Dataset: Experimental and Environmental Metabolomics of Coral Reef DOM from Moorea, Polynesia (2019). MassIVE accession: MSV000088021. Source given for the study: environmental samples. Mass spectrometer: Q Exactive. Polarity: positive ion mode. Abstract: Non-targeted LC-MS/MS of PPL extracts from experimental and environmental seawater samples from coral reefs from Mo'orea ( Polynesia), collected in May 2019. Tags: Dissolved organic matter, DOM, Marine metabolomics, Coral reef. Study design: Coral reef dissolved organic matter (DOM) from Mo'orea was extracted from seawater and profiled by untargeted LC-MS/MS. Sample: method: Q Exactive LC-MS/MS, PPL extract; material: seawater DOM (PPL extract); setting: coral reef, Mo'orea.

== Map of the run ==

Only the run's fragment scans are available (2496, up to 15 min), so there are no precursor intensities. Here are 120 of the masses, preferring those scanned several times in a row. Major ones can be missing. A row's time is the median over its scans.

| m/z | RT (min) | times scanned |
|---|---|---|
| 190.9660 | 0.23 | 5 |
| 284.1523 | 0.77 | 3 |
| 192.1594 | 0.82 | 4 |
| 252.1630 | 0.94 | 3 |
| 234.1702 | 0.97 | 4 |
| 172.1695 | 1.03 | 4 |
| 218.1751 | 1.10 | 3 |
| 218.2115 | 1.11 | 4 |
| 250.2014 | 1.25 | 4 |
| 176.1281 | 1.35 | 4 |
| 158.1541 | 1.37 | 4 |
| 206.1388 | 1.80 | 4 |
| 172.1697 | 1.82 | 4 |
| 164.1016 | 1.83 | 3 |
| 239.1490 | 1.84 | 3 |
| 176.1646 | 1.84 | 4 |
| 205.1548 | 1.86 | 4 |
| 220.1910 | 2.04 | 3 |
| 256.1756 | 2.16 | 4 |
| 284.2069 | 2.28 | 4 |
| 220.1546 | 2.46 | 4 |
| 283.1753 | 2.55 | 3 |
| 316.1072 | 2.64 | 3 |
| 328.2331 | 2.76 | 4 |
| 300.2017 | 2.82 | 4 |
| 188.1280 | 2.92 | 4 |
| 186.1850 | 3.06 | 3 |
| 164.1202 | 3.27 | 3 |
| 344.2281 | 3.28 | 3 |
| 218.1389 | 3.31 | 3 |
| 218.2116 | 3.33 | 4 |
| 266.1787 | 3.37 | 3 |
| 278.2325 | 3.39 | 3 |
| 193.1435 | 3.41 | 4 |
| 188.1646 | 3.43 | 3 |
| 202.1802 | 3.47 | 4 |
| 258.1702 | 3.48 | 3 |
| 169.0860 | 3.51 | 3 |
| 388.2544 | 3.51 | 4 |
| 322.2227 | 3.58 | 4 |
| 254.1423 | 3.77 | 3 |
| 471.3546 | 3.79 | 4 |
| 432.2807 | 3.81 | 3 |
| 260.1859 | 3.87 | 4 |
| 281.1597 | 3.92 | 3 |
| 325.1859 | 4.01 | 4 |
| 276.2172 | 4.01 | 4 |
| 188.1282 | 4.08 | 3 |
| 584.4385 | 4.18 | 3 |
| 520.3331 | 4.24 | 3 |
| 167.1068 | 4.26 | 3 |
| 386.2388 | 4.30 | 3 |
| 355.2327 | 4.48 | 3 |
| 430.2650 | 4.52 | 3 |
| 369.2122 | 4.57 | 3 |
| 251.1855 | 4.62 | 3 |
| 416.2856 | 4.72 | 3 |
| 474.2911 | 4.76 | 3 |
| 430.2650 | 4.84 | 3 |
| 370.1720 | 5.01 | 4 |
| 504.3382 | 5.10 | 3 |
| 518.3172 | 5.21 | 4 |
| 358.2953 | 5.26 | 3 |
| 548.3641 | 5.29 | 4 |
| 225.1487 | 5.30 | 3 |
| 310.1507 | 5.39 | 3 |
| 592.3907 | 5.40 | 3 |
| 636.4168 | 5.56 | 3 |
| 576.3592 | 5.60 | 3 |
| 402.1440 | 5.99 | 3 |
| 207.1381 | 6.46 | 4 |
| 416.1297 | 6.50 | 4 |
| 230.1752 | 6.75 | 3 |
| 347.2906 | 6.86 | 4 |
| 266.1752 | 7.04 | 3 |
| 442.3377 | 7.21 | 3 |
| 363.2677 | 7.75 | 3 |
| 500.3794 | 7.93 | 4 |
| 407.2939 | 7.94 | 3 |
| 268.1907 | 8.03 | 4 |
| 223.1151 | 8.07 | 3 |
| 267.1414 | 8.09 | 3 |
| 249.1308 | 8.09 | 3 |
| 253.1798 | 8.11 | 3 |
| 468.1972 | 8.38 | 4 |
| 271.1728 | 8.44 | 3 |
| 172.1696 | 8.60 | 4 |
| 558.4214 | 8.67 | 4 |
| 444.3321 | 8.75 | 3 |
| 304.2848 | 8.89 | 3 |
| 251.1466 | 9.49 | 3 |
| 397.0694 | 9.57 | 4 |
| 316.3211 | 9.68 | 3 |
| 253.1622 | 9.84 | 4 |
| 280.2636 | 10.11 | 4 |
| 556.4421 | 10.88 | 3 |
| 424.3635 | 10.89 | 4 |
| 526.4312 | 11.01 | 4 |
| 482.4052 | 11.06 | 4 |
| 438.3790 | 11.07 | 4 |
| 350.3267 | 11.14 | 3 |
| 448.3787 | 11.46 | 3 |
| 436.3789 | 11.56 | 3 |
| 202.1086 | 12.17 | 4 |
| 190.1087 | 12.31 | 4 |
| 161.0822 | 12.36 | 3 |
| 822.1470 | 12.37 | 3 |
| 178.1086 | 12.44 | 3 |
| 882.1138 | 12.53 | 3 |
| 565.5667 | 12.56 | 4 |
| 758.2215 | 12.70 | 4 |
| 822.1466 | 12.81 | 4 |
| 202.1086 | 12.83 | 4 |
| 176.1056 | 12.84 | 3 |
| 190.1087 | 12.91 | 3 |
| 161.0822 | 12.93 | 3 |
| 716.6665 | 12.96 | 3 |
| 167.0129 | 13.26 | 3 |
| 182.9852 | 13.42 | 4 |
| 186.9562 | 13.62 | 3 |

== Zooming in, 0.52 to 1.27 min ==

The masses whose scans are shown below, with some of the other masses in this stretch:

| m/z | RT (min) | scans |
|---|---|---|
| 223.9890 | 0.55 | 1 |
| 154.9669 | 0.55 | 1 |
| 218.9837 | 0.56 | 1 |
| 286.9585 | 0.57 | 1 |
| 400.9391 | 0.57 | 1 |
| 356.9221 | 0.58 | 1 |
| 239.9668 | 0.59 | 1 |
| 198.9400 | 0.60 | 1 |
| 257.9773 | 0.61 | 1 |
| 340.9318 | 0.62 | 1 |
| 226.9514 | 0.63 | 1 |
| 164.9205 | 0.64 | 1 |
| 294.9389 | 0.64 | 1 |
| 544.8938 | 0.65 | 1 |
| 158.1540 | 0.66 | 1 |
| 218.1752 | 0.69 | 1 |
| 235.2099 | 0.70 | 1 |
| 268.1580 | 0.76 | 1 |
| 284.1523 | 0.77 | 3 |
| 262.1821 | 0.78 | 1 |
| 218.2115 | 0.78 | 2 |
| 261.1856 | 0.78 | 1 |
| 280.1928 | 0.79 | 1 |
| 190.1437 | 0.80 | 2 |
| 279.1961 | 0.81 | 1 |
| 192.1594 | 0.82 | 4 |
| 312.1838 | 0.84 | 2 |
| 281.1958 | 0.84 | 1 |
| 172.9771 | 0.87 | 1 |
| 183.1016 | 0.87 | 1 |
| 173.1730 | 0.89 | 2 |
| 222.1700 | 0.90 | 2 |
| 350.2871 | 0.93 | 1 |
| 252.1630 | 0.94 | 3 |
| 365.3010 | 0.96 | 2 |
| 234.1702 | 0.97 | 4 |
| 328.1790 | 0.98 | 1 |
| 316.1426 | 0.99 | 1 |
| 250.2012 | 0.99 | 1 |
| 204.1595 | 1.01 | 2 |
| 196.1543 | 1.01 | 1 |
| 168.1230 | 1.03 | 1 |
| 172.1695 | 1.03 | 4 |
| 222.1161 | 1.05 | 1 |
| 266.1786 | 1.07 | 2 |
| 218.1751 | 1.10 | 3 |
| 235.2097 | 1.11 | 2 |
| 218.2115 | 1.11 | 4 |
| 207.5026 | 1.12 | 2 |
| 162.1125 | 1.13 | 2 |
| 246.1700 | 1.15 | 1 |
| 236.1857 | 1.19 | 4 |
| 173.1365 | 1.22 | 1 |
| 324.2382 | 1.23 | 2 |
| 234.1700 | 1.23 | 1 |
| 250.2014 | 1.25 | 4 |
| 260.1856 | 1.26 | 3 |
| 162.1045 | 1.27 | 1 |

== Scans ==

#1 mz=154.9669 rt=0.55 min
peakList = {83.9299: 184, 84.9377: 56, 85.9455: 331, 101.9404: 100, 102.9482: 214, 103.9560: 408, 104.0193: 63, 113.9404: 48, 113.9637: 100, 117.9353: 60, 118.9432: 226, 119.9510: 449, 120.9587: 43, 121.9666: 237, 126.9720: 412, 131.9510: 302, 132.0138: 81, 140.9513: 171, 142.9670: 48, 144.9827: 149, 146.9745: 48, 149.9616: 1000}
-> Likely inorganic or metal-containing ion.

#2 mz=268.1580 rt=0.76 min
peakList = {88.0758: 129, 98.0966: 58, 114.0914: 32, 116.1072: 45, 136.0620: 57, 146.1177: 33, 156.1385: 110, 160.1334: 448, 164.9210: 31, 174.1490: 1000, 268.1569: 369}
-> Ranked ion formulas (unconfirmed): C11H26NO4S+, score 0.77. Top candidate: [M+H]+ of C11H25NO4S. If C11H26NO4S+: fragment formulas: 174.1490 C9H20NO2+, 160.1334 C8H18NO2+, 156.1385 C9H18NO+, 116.1072 C6H14NO+, 98.0966 C6H12N+, 88.0758 C4H10NO+. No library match.

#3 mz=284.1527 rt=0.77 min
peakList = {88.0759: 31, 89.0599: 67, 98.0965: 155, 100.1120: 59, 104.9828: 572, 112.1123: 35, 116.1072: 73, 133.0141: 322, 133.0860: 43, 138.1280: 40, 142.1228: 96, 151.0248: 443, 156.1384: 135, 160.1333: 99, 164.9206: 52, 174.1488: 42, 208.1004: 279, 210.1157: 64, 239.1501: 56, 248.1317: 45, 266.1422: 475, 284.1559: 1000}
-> Losses from the precursor: H2O to 266.1422. Fragments with one fitting formula: 174.1488 C9H20NO2+, 160.1333 C8H18NO2+, 156.1384 C9H18NO+, 142.1228 C8H16NO+, 138.1280 C9H16N+, 133.0860 C6H13O3+, 116.1072 C6H14NO+, 112.1123 C7H14N+, 100.1120 C6H14N+, 98.0965 C6H12N+, 89.0599 C4H9O2+, 88.0759 C4H10NO+. No confident formula. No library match.

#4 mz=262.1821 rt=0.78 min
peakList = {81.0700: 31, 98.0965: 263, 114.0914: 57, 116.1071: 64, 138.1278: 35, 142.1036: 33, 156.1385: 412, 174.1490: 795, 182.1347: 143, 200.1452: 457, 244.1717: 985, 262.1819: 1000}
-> Losses from the precursor: H2O to 244.1717. Fragments with one fitting formula: 174.1490 C9H20NO2+, 156.1385 C9H18NO+, 116.1071 C6H14NO+, 114.0914 C6H12NO+, 98.0965 C6H12N+. No confident formula. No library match.

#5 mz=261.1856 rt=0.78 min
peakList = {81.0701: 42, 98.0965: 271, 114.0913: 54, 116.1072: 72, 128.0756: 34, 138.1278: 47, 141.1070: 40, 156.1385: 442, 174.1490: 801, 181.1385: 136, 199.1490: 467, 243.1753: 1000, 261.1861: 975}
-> Losses from the precursor: H2O to 243.1753. Fragments with one fitting formula: 98.0965 C6H12N+. No confident formula. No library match.

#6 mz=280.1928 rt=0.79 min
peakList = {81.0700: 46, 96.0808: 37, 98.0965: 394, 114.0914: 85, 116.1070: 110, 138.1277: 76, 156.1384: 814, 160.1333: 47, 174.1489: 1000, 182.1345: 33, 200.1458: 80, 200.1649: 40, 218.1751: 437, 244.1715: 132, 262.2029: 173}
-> Losses from the precursor: 2 H2O to 244.1715. Fragments with one fitting formula: 174.1489 C9H20NO2+, 156.1384 C9H18NO+, 116.1070 C6H14NO+. No confident formula. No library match.

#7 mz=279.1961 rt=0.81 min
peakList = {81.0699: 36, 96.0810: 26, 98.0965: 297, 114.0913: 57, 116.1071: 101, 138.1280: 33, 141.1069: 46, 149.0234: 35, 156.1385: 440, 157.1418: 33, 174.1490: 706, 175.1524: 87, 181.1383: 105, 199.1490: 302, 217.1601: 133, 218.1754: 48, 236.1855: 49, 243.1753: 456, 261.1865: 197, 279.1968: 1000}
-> Losses from the precursor: H2O to 261.1865, 2 H2O to 243.1753. Fragments with one fitting formula: 156.1385 C9H18NO+, 116.1071 C6H14NO+, 114.0913 C6H12NO+, 98.0965 C6H12N+, 81.0699 C6H9+. No confident formula. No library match.

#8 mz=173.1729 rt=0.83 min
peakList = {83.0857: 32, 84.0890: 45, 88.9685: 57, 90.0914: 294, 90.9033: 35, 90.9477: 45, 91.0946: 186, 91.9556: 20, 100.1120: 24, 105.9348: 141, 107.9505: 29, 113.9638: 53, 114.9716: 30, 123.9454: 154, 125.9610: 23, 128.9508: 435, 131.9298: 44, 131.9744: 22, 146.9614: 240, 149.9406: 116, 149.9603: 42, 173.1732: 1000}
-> The ion is C10H22NO+. The selected precursor is its M+1 isotope peak.

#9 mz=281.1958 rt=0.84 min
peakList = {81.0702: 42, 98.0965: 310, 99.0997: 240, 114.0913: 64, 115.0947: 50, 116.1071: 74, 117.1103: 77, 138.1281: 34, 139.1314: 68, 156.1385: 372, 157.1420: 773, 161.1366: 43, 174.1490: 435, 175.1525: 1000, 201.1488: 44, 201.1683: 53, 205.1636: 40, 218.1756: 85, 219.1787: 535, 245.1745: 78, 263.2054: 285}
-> Fragments with one fitting formula: 174.1490 C9H20NO2+, 156.1385 C9H18NO+, 116.1071 C6H14NO+, 114.0913 C6H12NO+, 98.0965 C6H12N+. No confident formula. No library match.

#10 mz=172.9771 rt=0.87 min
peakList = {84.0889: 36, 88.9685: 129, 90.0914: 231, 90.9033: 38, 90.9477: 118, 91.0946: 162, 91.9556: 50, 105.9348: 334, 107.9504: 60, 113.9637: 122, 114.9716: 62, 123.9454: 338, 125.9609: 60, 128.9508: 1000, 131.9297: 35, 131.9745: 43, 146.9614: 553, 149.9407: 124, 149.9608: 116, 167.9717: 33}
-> Likely inorganic or metal-containing ion.

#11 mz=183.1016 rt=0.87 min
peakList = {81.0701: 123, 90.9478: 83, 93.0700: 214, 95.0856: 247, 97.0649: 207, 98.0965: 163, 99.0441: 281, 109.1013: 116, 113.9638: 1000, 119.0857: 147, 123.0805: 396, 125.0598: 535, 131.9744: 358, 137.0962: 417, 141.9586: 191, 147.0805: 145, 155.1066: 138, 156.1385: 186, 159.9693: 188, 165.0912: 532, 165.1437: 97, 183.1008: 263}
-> C10H15O3+; most likely C10H14O3 as [M+H]+. No structure assigned.
Fragment ions:
- m/z 81.0701 C6H9+
- m/z 93.0700 C7H9+ loss of C3H6O3
- m/z 95.0856 C7H11+ loss of C3H4O3
- m/z 97.0649 C6H9O+ loss of C4H6O2
- m/z 99.0441 C5H7O2+ loss of C5H8O
- m/z 109.1013 C8H13+ loss of C2H2O3
- m/z 119.0857 C9H11+ loss of CH2O2 + H2O
- m/z 123.0805 C8H11O+ loss of C2H4O2
- m/z 125.0598 C7H9O2+ loss of C3H6O
- m/z 137.0962 C9H13O+ loss of CH2O2
- m/z 147.0805 C10H11O+ loss of 2 H2O
- m/z 155.1066 C9H15O2+ loss of CO
- m/z 165.0912 C10H13O2+ loss of H2O
- m/z 183.1008 precursor

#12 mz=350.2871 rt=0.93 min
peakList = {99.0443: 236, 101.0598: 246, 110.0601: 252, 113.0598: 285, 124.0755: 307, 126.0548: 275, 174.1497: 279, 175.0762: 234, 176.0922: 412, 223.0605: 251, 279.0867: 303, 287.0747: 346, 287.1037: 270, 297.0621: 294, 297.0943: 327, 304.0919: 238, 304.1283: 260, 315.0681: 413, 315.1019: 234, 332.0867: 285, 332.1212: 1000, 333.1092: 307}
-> Fragments with one fitting formula: 126.0548 C6H8NO2+, 124.0755 C7H10NO+, 113.0598 C6H9O2+, 110.0601 C6H8NO+, 101.0598 C5H9O2+, 99.0443 C5H7O2+. No confident formula. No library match.

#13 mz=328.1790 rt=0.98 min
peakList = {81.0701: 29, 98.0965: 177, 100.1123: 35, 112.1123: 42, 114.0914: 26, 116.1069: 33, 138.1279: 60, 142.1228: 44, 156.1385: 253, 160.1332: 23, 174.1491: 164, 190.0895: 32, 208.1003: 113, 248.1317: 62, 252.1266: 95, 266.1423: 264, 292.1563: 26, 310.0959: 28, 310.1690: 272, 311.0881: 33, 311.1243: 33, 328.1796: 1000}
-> Losses from the precursor: H2O to 310.1690. Fragments with one fitting formula: 174.1491 C9H20NO2+, 160.1332 C8H18NO2+, 156.1385 C9H18NO+, 142.1228 C8H16NO+, 138.1279 C9H16N+, 116.1069 C6H14NO+, 114.0914 C6H12NO+, 112.1123 C7H14N+, 100.1123 C6H14N+, 98.0965 C6H12N+, 81.0701 C6H9+. Ranked ion formulas (unconfirmed): C13H30NO6S+, score 0.23. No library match.

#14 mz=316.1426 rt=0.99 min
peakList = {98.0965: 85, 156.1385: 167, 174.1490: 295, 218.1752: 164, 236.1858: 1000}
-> Ion formula probably C11H26NO7S+. Likely class: Organic sulfuric acids and derivatives.
Ranked candidates for C11H25NO7S [M+H]+:
- CC(O)CN(CC(C)O)CC(C)OCCOS(=O)(=O)O (in silico), p=12%
- something else, p=88%
Fragment ions:
- m/z 98.0965 C6H12N+
- m/z 156.1385 C9H18NO+
- m/z 174.1490 C9H20NO2+
- m/z 218.1752 C11H24NO3+ loss of H2O4S
- m/z 236.1858 C11H26NO4+ loss of SO3

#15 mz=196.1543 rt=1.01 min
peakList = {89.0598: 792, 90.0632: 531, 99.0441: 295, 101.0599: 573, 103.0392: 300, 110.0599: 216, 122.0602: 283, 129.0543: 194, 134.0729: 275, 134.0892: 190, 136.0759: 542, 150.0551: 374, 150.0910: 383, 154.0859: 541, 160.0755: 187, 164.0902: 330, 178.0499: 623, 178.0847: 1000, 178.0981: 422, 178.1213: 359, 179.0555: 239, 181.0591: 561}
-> Ion formula probably C8H22NO4+. A better scan would help confirm this.

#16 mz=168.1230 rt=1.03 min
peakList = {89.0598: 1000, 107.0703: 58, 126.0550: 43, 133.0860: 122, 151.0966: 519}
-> [M+NH4]+ of C6H14O4, probably Triethylene glycol, OCCOCCOCCO. Likely class: Organooxygen compounds.
Ranked candidates for C6H14O4 [M+NH4]+:
- Triethylene glycol, OCCOCCOCCO, p=81%
- something else, p=19%
Fragment ions:
- m/z 89.0598 C4H9O2+ (piece *CCOCCO)
- m/z 107.0703 C4H11O3+ (piece *OCCOCCO)
- m/z 133.0860 C6H13O3+ loss of H2O + NH3
- m/z 151.0966 C6H15O4+ loss of NH3

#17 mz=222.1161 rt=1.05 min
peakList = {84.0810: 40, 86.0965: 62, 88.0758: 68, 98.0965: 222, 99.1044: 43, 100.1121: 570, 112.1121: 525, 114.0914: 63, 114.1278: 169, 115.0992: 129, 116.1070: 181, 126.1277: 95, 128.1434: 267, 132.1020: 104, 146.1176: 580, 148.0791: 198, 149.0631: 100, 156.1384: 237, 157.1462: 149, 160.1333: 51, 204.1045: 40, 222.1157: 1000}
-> Ion formula probably C9H20NO3S+. This ion alone may not settle the call.
Fragment ions:
- m/z 149.0631 C6H13O2S+ loss of C3H7NO
- m/z 156.1384 C9H18NO+ loss of H2O2S
- m/z 160.1333 C8H18NO2+ loss of CH2OS
- m/z 204.1045 C9H18NO2S+ loss of H2O
- m/z 222.1157 precursor

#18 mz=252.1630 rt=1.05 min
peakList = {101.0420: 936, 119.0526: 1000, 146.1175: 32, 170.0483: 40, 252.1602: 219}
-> Ranked ion formulas (unconfirmed): C11H26NO3S+, score 0.85. Top candidate: [M+H]+ of C11H25NO3S. If C11H26NO3S+: assigned product ions: 119.0526 C5H11OS+, 101.0420 C5H9S+. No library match.

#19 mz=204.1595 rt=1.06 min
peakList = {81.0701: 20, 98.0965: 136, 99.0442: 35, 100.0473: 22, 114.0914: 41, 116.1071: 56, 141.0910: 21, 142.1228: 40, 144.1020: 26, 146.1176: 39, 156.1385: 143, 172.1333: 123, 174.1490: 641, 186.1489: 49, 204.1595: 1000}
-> The ion is C10H22NO3+.
Fragment ions:
- m/z 98.0965 C6H12N+
- m/z 99.0442 C5H7O2+
- m/z 114.0914 C6H12NO+ loss of C4H10O2
- m/z 116.1071 C6H14NO+ loss of C4H8O2
- m/z 142.1228 C8H16NO+ loss of C2H6O2
- m/z 144.1020 C7H14NO2+ loss of C3H8O
- m/z 146.1176 C7H16NO2+ loss of C3H6O
- m/z 156.1385 C9H18NO+ loss of CH4O2
- m/z 172.1333 C9H18NO2+ loss of CH4O
- m/z 174.1490 C9H20NO2+ loss of CH2O
- m/z 186.1489 C10H20NO2+ loss of H2O
- m/z 204.1595 precursor

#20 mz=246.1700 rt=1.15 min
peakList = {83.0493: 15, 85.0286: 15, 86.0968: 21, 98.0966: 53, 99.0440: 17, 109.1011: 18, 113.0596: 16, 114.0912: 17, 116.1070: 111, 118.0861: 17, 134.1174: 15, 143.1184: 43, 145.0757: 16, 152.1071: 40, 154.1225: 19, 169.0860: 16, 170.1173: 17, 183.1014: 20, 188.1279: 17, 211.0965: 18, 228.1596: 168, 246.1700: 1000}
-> The ion is C12H24NO4+.
Fragment ions:
- m/z 83.0493 C5H7O+
- m/z 85.0286 C4H5O2+
- m/z 99.0440 C5H7O2+
- m/z 109.1011 C8H13+
- m/z 113.0596 C6H9O2+
- m/z 152.1071 C9H14NO+
- m/z 154.1225 C9H16NO+ loss of C3H8O3
- m/z 169.0860 C9H13O3+
- m/z 170.1173 C9H16NO2+ loss of C3H8O2
- m/z 183.1014 C10H15O3+
- m/z 188.1279 C9H18NO3+ loss of C3H6O
- m/z 228.1596 C12H22NO3+ loss of H2O
- m/z 246.1700 precursor

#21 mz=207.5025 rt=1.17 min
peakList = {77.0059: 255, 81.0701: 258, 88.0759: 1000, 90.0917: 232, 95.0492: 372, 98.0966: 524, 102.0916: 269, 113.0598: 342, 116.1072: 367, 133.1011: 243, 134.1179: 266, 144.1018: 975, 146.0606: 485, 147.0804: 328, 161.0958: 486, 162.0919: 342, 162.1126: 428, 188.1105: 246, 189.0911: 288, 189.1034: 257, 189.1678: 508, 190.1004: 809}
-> No confident formula. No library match.

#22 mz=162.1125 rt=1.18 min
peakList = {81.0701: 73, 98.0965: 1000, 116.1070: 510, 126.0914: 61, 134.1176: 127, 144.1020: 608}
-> The ion is C7H16NO3+. Likely class: Carboxylic acids and derivatives.
Fragment ions:
- m/z 81.0701 C6H9+
- m/z 98.0965 C6H12N+ loss of CH2O2 + H2O
- m/z 116.1070 C6H14NO+ loss of CH2O2
- m/z 126.0914 C7H12NO+ loss of 2 H2O
- m/z 134.1176 C6H16NO2+ loss of CO
- m/z 144.1020 C7H14NO2+ loss of H2O

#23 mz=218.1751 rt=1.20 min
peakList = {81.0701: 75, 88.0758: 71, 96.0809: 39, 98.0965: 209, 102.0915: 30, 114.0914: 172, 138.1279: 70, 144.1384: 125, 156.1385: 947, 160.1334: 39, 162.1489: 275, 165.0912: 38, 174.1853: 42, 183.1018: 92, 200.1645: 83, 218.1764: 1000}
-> The ion is C11H24NO3+.
Fragment ions:
- m/z 81.0701 C6H9+
- m/z 88.0758 C4H10NO+
- m/z 96.0809 C6H10N+
- m/z 98.0965 C6H12N+
- m/z 114.0914 C6H12NO+
- m/z 138.1279 C9H16N+
- m/z 144.1384 C8H18NO+ loss of C3H6O2
- m/z 156.1385 C9H18NO+ loss of C2H6O2
- m/z 160.1334 C8H18NO2+ loss of C3H6O
- m/z 162.1489 C8H20NO2+ loss of C3H4O
- m/z 174.1853 C10H24NO+ loss of CO2
- m/z 200.1645 C11H22NO2+ loss of H2O
- m/z 218.1764 precursor

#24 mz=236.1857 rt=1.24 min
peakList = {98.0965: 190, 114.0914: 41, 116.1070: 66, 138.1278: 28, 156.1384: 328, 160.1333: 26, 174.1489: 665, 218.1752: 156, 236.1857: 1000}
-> C11H26NO4+; most likely C11H25NO4 as [M+H]+. No structure assigned.
Ranked candidates for C11H25NO4 [M+H]+:
- CC(O)CN(CC(C)O)CC(C)OCCO, p=38%
- something else, p=62%
Fragment ions:
- m/z 98.0965 C6H12N+
- m/z 114.0914 C6H12NO+
- m/z 116.1070 C6H14NO+
- m/z 138.1278 C9H16N+
- m/z 156.1384 C9H18NO+
- m/z 174.1489 C9H20NO2+ loss of C2H6O2
- m/z 218.1752 C11H24NO3+ loss of H2O
- m/z 236.1857 precursor

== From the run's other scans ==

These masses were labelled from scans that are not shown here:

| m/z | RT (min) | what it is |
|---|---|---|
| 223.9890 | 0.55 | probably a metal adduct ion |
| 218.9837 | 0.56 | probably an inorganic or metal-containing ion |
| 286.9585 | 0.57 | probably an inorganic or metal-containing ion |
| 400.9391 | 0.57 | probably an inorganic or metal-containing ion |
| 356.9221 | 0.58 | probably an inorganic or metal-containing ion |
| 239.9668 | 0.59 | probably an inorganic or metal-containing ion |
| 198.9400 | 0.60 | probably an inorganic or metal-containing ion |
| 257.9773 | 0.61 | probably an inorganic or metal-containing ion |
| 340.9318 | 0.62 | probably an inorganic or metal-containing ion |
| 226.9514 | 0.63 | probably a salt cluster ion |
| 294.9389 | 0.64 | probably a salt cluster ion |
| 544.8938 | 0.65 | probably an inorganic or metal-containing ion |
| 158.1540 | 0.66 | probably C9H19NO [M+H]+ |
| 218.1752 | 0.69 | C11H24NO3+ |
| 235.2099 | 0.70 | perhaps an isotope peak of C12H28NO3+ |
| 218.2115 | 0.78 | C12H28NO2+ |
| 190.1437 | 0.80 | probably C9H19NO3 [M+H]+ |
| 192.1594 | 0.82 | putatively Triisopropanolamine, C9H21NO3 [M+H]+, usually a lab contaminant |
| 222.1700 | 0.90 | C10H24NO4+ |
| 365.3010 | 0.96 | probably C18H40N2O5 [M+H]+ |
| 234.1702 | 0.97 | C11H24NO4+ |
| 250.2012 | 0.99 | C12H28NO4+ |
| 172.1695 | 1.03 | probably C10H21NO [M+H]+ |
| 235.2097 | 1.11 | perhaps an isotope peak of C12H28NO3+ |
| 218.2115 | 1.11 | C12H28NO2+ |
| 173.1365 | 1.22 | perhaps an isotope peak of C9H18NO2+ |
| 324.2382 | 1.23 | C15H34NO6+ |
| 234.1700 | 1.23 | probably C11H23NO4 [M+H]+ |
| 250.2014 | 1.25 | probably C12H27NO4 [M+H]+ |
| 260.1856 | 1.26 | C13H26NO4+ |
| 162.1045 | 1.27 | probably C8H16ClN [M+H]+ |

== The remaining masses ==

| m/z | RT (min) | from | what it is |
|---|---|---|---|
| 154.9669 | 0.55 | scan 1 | probably an inorganic or metal-containing ion |
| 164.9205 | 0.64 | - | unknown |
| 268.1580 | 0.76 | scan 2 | unknown |
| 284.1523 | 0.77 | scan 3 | unknown |
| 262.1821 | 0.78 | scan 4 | unknown |
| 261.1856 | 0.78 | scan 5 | unknown |
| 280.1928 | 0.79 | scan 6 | unknown |
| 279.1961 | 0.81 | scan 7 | unknown |
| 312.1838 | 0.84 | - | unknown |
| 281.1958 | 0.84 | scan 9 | unknown |
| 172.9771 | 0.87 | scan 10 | probably an inorganic or metal-containing ion |
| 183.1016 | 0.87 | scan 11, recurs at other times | probably C10H14O3 [M+H]+ (perhaps background, or a peak's tail) |
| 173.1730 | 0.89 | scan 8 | perhaps an isotope peak of C10H22NO+ |
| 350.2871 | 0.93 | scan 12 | unknown |
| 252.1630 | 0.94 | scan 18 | unknown |
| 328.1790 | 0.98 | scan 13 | unknown |
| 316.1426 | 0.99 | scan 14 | tentatively C11H26NO7S+ |
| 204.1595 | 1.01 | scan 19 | C10H22NO3+ |
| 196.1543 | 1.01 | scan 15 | tentatively C8H22NO4+ |
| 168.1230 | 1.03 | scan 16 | likely Triethylene glycol, C6H14O4 [M+NH4]+, usually a lab contaminant |
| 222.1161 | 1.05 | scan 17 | tentatively C9H20NO3S+ |
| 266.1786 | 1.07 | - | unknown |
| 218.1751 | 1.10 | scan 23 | C11H24NO3+ |
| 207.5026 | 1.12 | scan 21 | unknown |
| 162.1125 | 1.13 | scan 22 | C7H16NO3+ |
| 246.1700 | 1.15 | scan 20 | C12H24NO4+ |
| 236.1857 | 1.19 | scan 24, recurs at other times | probably C11H25NO4 [M+H]+ (perhaps background, or a peak's tail) |